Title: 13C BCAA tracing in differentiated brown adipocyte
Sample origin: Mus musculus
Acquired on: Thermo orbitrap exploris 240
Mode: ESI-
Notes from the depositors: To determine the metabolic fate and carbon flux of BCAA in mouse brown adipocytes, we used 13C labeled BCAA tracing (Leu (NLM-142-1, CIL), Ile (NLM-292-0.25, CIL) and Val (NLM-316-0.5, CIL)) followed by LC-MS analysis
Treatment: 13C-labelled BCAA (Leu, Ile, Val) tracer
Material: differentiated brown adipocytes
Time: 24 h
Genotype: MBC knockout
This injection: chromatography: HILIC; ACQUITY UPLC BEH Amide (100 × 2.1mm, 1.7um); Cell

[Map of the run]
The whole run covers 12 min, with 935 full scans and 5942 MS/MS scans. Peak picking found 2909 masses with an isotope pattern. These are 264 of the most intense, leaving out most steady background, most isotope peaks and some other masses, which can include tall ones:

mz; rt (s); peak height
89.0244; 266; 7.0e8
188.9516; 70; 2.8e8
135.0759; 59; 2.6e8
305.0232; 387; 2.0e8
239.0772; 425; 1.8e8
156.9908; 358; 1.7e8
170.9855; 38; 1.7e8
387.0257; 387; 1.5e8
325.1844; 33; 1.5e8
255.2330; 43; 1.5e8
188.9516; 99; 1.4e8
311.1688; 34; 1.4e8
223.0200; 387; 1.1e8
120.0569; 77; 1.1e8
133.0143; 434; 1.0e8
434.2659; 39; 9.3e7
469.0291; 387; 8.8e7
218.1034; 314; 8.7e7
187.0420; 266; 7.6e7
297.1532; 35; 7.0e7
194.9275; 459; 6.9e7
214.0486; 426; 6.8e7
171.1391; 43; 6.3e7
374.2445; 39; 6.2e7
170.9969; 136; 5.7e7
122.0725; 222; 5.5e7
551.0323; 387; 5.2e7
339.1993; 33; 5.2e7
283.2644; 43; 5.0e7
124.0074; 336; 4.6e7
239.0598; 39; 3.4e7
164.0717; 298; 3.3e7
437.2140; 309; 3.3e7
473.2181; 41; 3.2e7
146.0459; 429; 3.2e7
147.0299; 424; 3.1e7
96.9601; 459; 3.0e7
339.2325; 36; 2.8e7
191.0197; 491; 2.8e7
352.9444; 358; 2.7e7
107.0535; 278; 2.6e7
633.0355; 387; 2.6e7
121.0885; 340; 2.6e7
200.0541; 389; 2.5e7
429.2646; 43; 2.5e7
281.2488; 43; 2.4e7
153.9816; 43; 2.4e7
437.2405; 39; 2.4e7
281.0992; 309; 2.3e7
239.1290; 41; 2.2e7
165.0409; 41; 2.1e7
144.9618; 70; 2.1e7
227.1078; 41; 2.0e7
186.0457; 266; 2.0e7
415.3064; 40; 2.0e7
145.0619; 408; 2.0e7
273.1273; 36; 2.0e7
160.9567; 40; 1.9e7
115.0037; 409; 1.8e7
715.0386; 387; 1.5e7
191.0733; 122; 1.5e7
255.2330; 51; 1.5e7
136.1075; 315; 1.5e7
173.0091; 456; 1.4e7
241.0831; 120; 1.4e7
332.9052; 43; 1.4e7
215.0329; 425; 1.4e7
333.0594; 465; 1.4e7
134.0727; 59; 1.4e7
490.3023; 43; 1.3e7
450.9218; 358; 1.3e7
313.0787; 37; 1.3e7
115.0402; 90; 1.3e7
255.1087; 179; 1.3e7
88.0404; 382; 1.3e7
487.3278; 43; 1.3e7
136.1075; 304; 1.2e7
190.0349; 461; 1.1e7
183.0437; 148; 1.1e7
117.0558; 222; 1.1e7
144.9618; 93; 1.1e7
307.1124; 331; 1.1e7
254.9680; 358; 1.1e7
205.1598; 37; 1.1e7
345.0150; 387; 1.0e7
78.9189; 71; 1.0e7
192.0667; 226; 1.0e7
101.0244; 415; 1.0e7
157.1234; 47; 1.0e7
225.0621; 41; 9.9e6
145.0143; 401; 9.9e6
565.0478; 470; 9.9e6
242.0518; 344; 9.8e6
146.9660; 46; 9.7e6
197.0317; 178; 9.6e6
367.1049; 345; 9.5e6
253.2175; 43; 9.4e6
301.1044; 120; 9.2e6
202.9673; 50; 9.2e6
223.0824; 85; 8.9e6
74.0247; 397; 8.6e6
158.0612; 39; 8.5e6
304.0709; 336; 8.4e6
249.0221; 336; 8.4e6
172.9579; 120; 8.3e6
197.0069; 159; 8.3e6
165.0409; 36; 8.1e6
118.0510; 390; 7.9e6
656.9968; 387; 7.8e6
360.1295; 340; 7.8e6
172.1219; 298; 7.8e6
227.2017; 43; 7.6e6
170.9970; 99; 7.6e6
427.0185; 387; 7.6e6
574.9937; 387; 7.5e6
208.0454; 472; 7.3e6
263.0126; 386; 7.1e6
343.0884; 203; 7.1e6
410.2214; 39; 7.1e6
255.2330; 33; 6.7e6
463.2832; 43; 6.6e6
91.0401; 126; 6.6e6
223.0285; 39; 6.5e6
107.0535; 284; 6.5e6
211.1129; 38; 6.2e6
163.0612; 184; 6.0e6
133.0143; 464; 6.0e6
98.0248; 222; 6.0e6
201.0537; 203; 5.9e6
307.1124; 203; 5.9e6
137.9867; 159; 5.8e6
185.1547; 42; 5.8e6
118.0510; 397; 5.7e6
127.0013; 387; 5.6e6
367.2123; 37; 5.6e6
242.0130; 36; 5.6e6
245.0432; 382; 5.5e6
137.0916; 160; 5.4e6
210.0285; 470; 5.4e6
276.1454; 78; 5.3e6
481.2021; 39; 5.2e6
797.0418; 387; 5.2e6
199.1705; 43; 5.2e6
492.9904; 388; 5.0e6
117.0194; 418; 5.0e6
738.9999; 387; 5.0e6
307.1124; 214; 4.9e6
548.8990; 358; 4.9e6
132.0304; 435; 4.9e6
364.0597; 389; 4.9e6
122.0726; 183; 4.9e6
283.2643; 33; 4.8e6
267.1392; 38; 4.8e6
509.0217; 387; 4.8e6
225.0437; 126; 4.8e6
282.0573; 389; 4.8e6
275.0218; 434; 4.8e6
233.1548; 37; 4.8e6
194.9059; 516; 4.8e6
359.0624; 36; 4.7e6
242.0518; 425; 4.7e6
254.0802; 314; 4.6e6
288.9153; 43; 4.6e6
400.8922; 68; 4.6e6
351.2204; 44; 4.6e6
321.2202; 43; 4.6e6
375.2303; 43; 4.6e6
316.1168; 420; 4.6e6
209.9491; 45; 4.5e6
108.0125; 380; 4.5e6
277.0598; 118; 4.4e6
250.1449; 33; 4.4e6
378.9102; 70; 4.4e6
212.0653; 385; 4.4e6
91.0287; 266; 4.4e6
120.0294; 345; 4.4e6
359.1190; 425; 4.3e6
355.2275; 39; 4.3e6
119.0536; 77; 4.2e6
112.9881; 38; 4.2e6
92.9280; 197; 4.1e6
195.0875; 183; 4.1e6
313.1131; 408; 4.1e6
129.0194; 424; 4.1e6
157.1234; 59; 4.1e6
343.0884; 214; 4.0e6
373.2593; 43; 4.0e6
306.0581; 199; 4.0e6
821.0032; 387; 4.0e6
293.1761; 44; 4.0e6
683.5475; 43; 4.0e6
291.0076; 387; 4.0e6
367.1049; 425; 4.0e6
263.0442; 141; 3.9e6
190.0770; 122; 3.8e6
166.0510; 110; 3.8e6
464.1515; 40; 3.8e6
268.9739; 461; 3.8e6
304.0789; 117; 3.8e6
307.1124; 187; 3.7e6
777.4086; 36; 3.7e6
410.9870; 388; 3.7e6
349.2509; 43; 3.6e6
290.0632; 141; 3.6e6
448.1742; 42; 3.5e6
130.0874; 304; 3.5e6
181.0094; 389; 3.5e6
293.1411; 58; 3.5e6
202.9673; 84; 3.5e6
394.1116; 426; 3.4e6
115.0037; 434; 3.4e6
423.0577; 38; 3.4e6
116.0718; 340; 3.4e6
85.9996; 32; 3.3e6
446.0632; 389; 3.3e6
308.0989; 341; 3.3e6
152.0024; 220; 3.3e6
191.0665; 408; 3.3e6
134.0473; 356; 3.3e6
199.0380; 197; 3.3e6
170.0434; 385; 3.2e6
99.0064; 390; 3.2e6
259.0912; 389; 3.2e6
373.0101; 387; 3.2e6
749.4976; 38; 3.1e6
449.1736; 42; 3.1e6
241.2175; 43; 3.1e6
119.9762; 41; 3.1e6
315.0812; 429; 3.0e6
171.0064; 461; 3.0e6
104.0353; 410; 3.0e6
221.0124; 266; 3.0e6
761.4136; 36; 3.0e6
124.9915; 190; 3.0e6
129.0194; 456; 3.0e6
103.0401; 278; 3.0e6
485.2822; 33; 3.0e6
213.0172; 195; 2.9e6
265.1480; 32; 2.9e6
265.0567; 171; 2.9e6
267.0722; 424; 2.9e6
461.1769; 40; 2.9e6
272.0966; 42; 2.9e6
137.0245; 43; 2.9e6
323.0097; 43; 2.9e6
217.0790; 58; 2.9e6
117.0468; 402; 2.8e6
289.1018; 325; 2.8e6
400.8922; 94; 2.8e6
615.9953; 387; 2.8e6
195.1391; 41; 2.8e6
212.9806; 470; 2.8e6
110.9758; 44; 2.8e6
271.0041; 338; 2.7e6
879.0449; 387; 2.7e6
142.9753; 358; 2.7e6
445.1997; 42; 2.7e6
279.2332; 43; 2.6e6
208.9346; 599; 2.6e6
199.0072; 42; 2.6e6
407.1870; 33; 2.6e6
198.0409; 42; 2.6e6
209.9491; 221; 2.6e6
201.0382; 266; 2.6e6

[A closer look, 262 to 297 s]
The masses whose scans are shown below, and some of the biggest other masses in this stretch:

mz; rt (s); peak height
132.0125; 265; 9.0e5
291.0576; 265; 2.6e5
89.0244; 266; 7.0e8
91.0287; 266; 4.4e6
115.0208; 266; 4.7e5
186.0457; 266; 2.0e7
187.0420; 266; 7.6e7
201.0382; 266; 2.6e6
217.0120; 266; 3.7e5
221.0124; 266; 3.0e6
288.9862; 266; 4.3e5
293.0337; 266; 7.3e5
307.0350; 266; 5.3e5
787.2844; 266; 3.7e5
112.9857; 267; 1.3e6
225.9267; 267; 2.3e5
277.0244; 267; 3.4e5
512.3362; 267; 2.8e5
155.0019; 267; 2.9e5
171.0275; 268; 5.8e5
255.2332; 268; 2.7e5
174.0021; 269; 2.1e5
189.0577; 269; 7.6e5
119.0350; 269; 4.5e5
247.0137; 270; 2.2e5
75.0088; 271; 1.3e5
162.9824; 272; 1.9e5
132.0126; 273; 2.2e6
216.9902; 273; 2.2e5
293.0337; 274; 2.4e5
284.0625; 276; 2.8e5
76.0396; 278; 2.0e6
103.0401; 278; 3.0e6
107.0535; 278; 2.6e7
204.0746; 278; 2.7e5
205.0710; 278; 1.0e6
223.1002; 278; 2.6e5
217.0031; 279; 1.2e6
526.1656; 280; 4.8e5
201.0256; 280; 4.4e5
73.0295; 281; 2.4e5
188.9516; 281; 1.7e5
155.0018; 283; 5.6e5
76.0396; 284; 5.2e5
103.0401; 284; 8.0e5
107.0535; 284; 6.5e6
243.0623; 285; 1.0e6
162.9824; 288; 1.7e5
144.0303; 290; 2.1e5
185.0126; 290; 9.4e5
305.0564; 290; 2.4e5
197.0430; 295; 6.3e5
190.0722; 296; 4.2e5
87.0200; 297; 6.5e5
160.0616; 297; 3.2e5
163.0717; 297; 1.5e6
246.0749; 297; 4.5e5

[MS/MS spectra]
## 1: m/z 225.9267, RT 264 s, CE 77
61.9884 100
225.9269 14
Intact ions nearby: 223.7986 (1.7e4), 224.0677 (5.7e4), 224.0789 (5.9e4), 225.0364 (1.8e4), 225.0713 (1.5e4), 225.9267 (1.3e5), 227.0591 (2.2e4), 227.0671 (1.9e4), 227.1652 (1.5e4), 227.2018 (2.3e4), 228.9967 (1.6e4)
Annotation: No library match. Ranked ion formulas (unconfirmed): C3H2BrFN3O3- 1.00.

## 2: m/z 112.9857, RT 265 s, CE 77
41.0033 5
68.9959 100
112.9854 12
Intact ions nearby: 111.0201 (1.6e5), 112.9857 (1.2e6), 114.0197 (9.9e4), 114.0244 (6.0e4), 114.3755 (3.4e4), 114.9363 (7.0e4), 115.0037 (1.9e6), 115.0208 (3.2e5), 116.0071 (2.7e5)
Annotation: Likely Trifluoroacetic acid, O=C(O)C(F)(F)F (C2HF3O2, [M-H]-). Likely class: Carboxylic acids and derivatives.
Candidates for C2HF3O2 [M-H]-, with the chance of each: Trifluoroacetic acid, O=C(O)C(F)(F)F: 0.82; something else: 0.18
Peak formulas, by exact mass: 112.9854 = C2F3O2- (precursor); 68.9959 = CF3- loss of CO2

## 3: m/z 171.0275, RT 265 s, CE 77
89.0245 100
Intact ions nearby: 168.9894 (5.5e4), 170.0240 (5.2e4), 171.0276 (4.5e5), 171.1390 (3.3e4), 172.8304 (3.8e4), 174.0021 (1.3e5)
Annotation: Ion C5H8NaO5-, likely [M-H+HCOONa]- of C4H8O3; structure open. Another ion of the same compound would help confirm this.
Peak formulas, by exact mass: 89.0245 = C3H5O3- loss of C2H3NaO2

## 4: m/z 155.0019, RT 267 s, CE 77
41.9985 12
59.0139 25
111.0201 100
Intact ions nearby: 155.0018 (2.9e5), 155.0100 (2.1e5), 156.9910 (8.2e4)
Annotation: Tentative composition C3H7O5S-. A better scan would help confirm this. Some main peaks are unassigned, so the spectrum may be mixed.

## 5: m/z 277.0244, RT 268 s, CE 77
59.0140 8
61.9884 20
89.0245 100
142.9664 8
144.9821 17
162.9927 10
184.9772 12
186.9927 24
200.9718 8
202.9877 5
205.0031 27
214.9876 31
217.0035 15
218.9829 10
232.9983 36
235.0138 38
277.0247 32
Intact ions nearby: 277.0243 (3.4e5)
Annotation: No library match. Ranked ion formulas (unconfirmed): C6H15O8P2- 0.55. If C6H15O8P2-: assigned product ions: 235.0138 C4H13O7P2-, 232.9983 C4H11O7P2-, 218.9829 C3H9O7P2-, 217.0035 C4H11O6P2-, 214.9876 C4H9O6P2-, 205.0031 C3H11O6P2-, 202.9877 C3H9O6P2-, 200.9718 C3H7O6P2-, 186.9927 C3H9O5P2-, 184.9772 C3H7O5P2-, 162.9927 CH9O5P2-, 144.9821 CH7O4P2-, 142.9664 CH5O4P2-, 89.0245 C3H5O3-, 59.0140 C2H3O2-. Neutral losses: C2H2O to 235.0138, C2H4O2 to 217.0035, C5H8O4 to 144.9821.

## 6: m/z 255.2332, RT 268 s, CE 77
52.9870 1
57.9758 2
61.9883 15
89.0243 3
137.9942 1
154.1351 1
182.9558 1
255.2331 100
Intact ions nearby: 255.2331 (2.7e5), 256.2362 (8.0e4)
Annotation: Ion formula C16H31O2-; adduct and structure open. A better scan would help confirm this.

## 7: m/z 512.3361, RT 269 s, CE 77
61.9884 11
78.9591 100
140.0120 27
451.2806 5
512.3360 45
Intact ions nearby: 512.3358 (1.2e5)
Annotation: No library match. Ranked ion formulas (unconfirmed): C24H51NO8P- 0.79. If C24H51NO8P-: assigned ions: 140.0120 C2H7NO4P-, 78.9591 O3P-.

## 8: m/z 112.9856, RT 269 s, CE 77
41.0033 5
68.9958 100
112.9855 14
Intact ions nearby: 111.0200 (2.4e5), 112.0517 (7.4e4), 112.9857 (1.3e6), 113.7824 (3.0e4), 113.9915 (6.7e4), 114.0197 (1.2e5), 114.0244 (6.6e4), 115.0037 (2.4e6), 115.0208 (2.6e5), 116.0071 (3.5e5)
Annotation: Likely Trifluoroacetic acid, O=C(O)C(F)(F)F (C2HF3O2, [M-H]-).
Candidates for C2HF3O2 [M-H]-, with the chance of each: Trifluoroacetic acid, O=C(O)C(F)(F)F: 0.82; something else: 0.18
Peak formulas, by exact mass: 112.9855 = C2F3O2- (precursor); 68.9958 = CF3- loss of CO2

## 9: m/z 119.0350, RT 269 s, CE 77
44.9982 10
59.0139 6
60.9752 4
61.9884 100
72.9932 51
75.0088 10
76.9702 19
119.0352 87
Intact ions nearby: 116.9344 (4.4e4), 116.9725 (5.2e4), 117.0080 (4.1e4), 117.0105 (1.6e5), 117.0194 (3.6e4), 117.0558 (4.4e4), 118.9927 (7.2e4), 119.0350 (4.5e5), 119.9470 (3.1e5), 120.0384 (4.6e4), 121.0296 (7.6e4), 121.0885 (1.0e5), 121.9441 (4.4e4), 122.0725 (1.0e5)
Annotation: Ion formula C4H7O4-; adduct and structure open.

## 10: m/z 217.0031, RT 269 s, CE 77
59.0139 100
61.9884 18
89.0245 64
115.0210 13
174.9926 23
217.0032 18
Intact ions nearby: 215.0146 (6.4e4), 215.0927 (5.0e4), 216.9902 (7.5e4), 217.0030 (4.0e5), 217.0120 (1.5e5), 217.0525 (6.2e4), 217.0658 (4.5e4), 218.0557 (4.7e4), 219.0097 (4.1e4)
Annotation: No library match. Ranked ion formulas (unconfirmed): C4H11O6P2- 0.29. Neutral losses: C2H2O to 174.9926. By mass alone: 89.0245 C3H5O3-, 59.0139 C2H3O2-.

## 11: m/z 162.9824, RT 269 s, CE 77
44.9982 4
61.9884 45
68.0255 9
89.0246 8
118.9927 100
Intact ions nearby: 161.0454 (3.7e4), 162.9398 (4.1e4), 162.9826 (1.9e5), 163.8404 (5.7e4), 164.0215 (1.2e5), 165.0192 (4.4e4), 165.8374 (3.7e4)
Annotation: Tentative composition C3F5O2-.
Peak formulas, by exact mass: 118.9927 = C2F5- loss of CO2

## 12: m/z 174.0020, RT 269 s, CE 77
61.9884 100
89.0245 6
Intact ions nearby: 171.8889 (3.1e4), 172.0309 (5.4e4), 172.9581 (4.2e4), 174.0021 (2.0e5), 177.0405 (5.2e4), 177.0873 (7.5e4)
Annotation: Reads as inorganic or metal-containing ion. A better scan would help confirm this.

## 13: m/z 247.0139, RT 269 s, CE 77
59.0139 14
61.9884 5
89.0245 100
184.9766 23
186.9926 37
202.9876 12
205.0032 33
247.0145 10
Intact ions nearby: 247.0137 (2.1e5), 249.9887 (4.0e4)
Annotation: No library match. Formula: undetermined. Neutral losses: C2H2O to 205.0032, C2H4O2 to 186.9926. By mass alone: 89.0245 C3H5O3-, 59.0139 C2H3O2-.

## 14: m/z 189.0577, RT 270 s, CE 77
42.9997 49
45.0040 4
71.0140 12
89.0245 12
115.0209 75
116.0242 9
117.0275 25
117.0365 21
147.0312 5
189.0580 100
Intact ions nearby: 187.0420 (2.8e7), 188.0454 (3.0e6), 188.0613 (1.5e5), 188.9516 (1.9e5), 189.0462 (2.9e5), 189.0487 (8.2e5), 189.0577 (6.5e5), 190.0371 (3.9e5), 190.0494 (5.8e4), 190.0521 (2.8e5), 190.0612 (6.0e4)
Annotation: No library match. Formula: undetermined. Neutral losses: C6H10O4 to 42.9997. By mass alone: 89.0245 C3H5O3-, 71.0140 C3H3O2-. The spectrum may be mixed.

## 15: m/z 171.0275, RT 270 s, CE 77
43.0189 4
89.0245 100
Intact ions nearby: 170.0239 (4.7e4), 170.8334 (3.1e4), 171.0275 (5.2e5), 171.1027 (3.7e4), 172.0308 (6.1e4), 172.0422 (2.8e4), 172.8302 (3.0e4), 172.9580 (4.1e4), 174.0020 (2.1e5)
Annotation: Ion C5H8NaO5-, likely [M-H+HCOONa]- of C4H8O3; structure open. Another ion of the same compound would help confirm this.
Peak formulas, by exact mass: 89.0245 = C3H5O3- loss of C2H3NaO2; 43.0189 = C2H3O- loss of C3H5NaO4

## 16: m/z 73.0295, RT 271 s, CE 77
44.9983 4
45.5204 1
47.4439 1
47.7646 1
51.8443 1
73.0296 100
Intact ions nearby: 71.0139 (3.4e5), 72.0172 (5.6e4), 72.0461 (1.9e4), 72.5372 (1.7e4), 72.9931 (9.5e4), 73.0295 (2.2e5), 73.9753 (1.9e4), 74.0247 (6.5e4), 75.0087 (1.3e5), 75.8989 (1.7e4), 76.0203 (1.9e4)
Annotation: Ion formula C3H5O2-; adduct and structure open. A better scan would help confirm this.

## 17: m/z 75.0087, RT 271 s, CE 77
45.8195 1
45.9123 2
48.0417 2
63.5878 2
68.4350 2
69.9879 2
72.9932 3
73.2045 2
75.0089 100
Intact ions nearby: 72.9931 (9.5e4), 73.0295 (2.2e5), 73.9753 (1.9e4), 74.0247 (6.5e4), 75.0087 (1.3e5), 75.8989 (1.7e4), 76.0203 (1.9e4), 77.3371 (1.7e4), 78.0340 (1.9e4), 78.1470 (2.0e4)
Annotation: Ion C2H3O3-, likely [M-H]- of C2H4O3; structure open.

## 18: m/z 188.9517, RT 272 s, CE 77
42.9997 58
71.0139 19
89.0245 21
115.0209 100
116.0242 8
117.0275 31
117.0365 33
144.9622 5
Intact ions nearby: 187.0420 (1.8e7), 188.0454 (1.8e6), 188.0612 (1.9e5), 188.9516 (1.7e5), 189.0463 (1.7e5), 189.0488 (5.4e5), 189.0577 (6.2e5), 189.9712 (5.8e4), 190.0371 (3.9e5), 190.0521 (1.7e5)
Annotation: Ion C7H3Cl2O2-, likely [M-H]- of C7H4Cl2O2; structure open. The spectrum may be mixed.

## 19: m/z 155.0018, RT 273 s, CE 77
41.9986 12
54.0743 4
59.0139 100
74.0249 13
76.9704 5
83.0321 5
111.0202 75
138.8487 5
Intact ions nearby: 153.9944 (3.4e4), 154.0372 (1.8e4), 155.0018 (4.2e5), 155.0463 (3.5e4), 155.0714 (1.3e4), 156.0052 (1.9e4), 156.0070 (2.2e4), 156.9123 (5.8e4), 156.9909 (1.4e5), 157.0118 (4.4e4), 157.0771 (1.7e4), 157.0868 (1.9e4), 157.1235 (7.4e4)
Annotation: Tentative composition C3H7O5S-. A better scan would help confirm this.

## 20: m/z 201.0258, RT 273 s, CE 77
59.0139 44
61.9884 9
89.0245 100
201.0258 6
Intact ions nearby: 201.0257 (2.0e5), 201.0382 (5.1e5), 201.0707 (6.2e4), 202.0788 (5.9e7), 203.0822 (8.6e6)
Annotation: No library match. Ranked ion formulas (unconfirmed): C5H13O4S2- 0.51. If C5H13O4S2-: fragments: 89.0245 C3H5O3-, 59.0139 C2H3O2-. The spectrum may be mixed.

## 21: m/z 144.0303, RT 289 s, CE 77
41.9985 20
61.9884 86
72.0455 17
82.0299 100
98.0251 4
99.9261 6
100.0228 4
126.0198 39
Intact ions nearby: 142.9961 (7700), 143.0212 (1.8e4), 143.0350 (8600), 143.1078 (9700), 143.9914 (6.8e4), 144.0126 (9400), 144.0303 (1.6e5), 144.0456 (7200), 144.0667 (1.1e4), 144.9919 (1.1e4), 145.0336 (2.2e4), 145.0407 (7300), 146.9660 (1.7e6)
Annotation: Ion formula C5H6NO4-; adduct and structure open.
Peak formulas, by exact mass: 126.0198 = C5H4NO3- loss of H2O; 98.0251 = C4H4NO2- loss of CH2O2; 82.0299 = C4H4NO- loss of CH2O3; 72.0455 = C3H6NO- loss of C2O3; 41.9985 = CNO- loss of C4H6O3

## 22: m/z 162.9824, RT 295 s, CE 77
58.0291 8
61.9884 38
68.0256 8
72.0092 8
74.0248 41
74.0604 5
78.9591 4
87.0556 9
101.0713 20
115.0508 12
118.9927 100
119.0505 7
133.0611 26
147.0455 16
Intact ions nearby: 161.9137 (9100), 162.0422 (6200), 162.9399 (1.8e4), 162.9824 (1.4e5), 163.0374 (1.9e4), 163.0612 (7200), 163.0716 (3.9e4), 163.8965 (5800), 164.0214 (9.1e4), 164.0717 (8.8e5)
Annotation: Tentative composition C3F5O2-. Some main peaks are unassigned, so the spectrum may be mixed.

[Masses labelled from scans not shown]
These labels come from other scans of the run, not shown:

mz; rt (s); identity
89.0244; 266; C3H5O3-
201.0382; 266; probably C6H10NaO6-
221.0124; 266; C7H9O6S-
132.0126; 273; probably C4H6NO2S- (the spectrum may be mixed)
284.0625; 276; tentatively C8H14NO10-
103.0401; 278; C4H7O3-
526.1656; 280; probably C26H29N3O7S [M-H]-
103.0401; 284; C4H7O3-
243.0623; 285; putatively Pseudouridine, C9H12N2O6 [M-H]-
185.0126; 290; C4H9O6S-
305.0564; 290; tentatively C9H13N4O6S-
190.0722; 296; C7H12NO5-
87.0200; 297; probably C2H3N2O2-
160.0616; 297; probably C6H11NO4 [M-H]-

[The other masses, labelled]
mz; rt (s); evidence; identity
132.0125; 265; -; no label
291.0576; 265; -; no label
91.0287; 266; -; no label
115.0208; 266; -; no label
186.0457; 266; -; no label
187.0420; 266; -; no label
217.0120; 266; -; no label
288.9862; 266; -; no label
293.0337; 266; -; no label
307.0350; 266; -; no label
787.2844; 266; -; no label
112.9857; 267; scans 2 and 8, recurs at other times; likely Trifluoroacetic acid, C2HF3O2 [M-H]-, usually a lab contaminant (perhaps background, or a peak's tail)
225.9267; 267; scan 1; no label
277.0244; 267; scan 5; no label
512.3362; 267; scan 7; no label
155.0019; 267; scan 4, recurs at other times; tentatively C3H7O5S- (the spectrum may be mixed) (perhaps background, or a peak's tail)
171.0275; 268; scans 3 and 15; probably C4H8O3 [M-H+HCOONa]-
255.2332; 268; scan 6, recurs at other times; probably C16H31O2- (perhaps background, or a peak's tail)
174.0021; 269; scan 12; probably an inorganic or metal-containing ion
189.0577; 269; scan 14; no label
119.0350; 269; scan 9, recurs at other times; probably C4H7O4- (perhaps background, or a peak's tail)
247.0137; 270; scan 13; no label
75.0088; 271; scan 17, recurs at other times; probably C2H4O3 [M-H]- (perhaps background, or a peak's tail)
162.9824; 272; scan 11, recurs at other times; tentatively C3F5O2- (perhaps background, or a peak's tail)
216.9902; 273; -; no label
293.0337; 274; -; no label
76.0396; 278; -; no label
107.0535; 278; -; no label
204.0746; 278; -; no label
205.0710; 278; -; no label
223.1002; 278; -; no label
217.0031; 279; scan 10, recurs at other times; no label (perhaps background, or a peak's tail)
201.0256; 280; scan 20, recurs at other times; no label (perhaps background, or a peak's tail)
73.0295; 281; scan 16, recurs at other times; probably C3H5O2- (perhaps background, or a peak's tail)
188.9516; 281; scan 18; probably C7H4Cl2O2 [M-H]- (the spectrum may be mixed)
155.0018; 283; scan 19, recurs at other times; tentatively C3H7O5S- (perhaps background, or a peak's tail)
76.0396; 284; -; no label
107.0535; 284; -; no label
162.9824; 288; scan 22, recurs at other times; tentatively C3F5O2- (the spectrum may be mixed) (perhaps background, or a peak's tail)
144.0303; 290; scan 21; C5H6NO4-
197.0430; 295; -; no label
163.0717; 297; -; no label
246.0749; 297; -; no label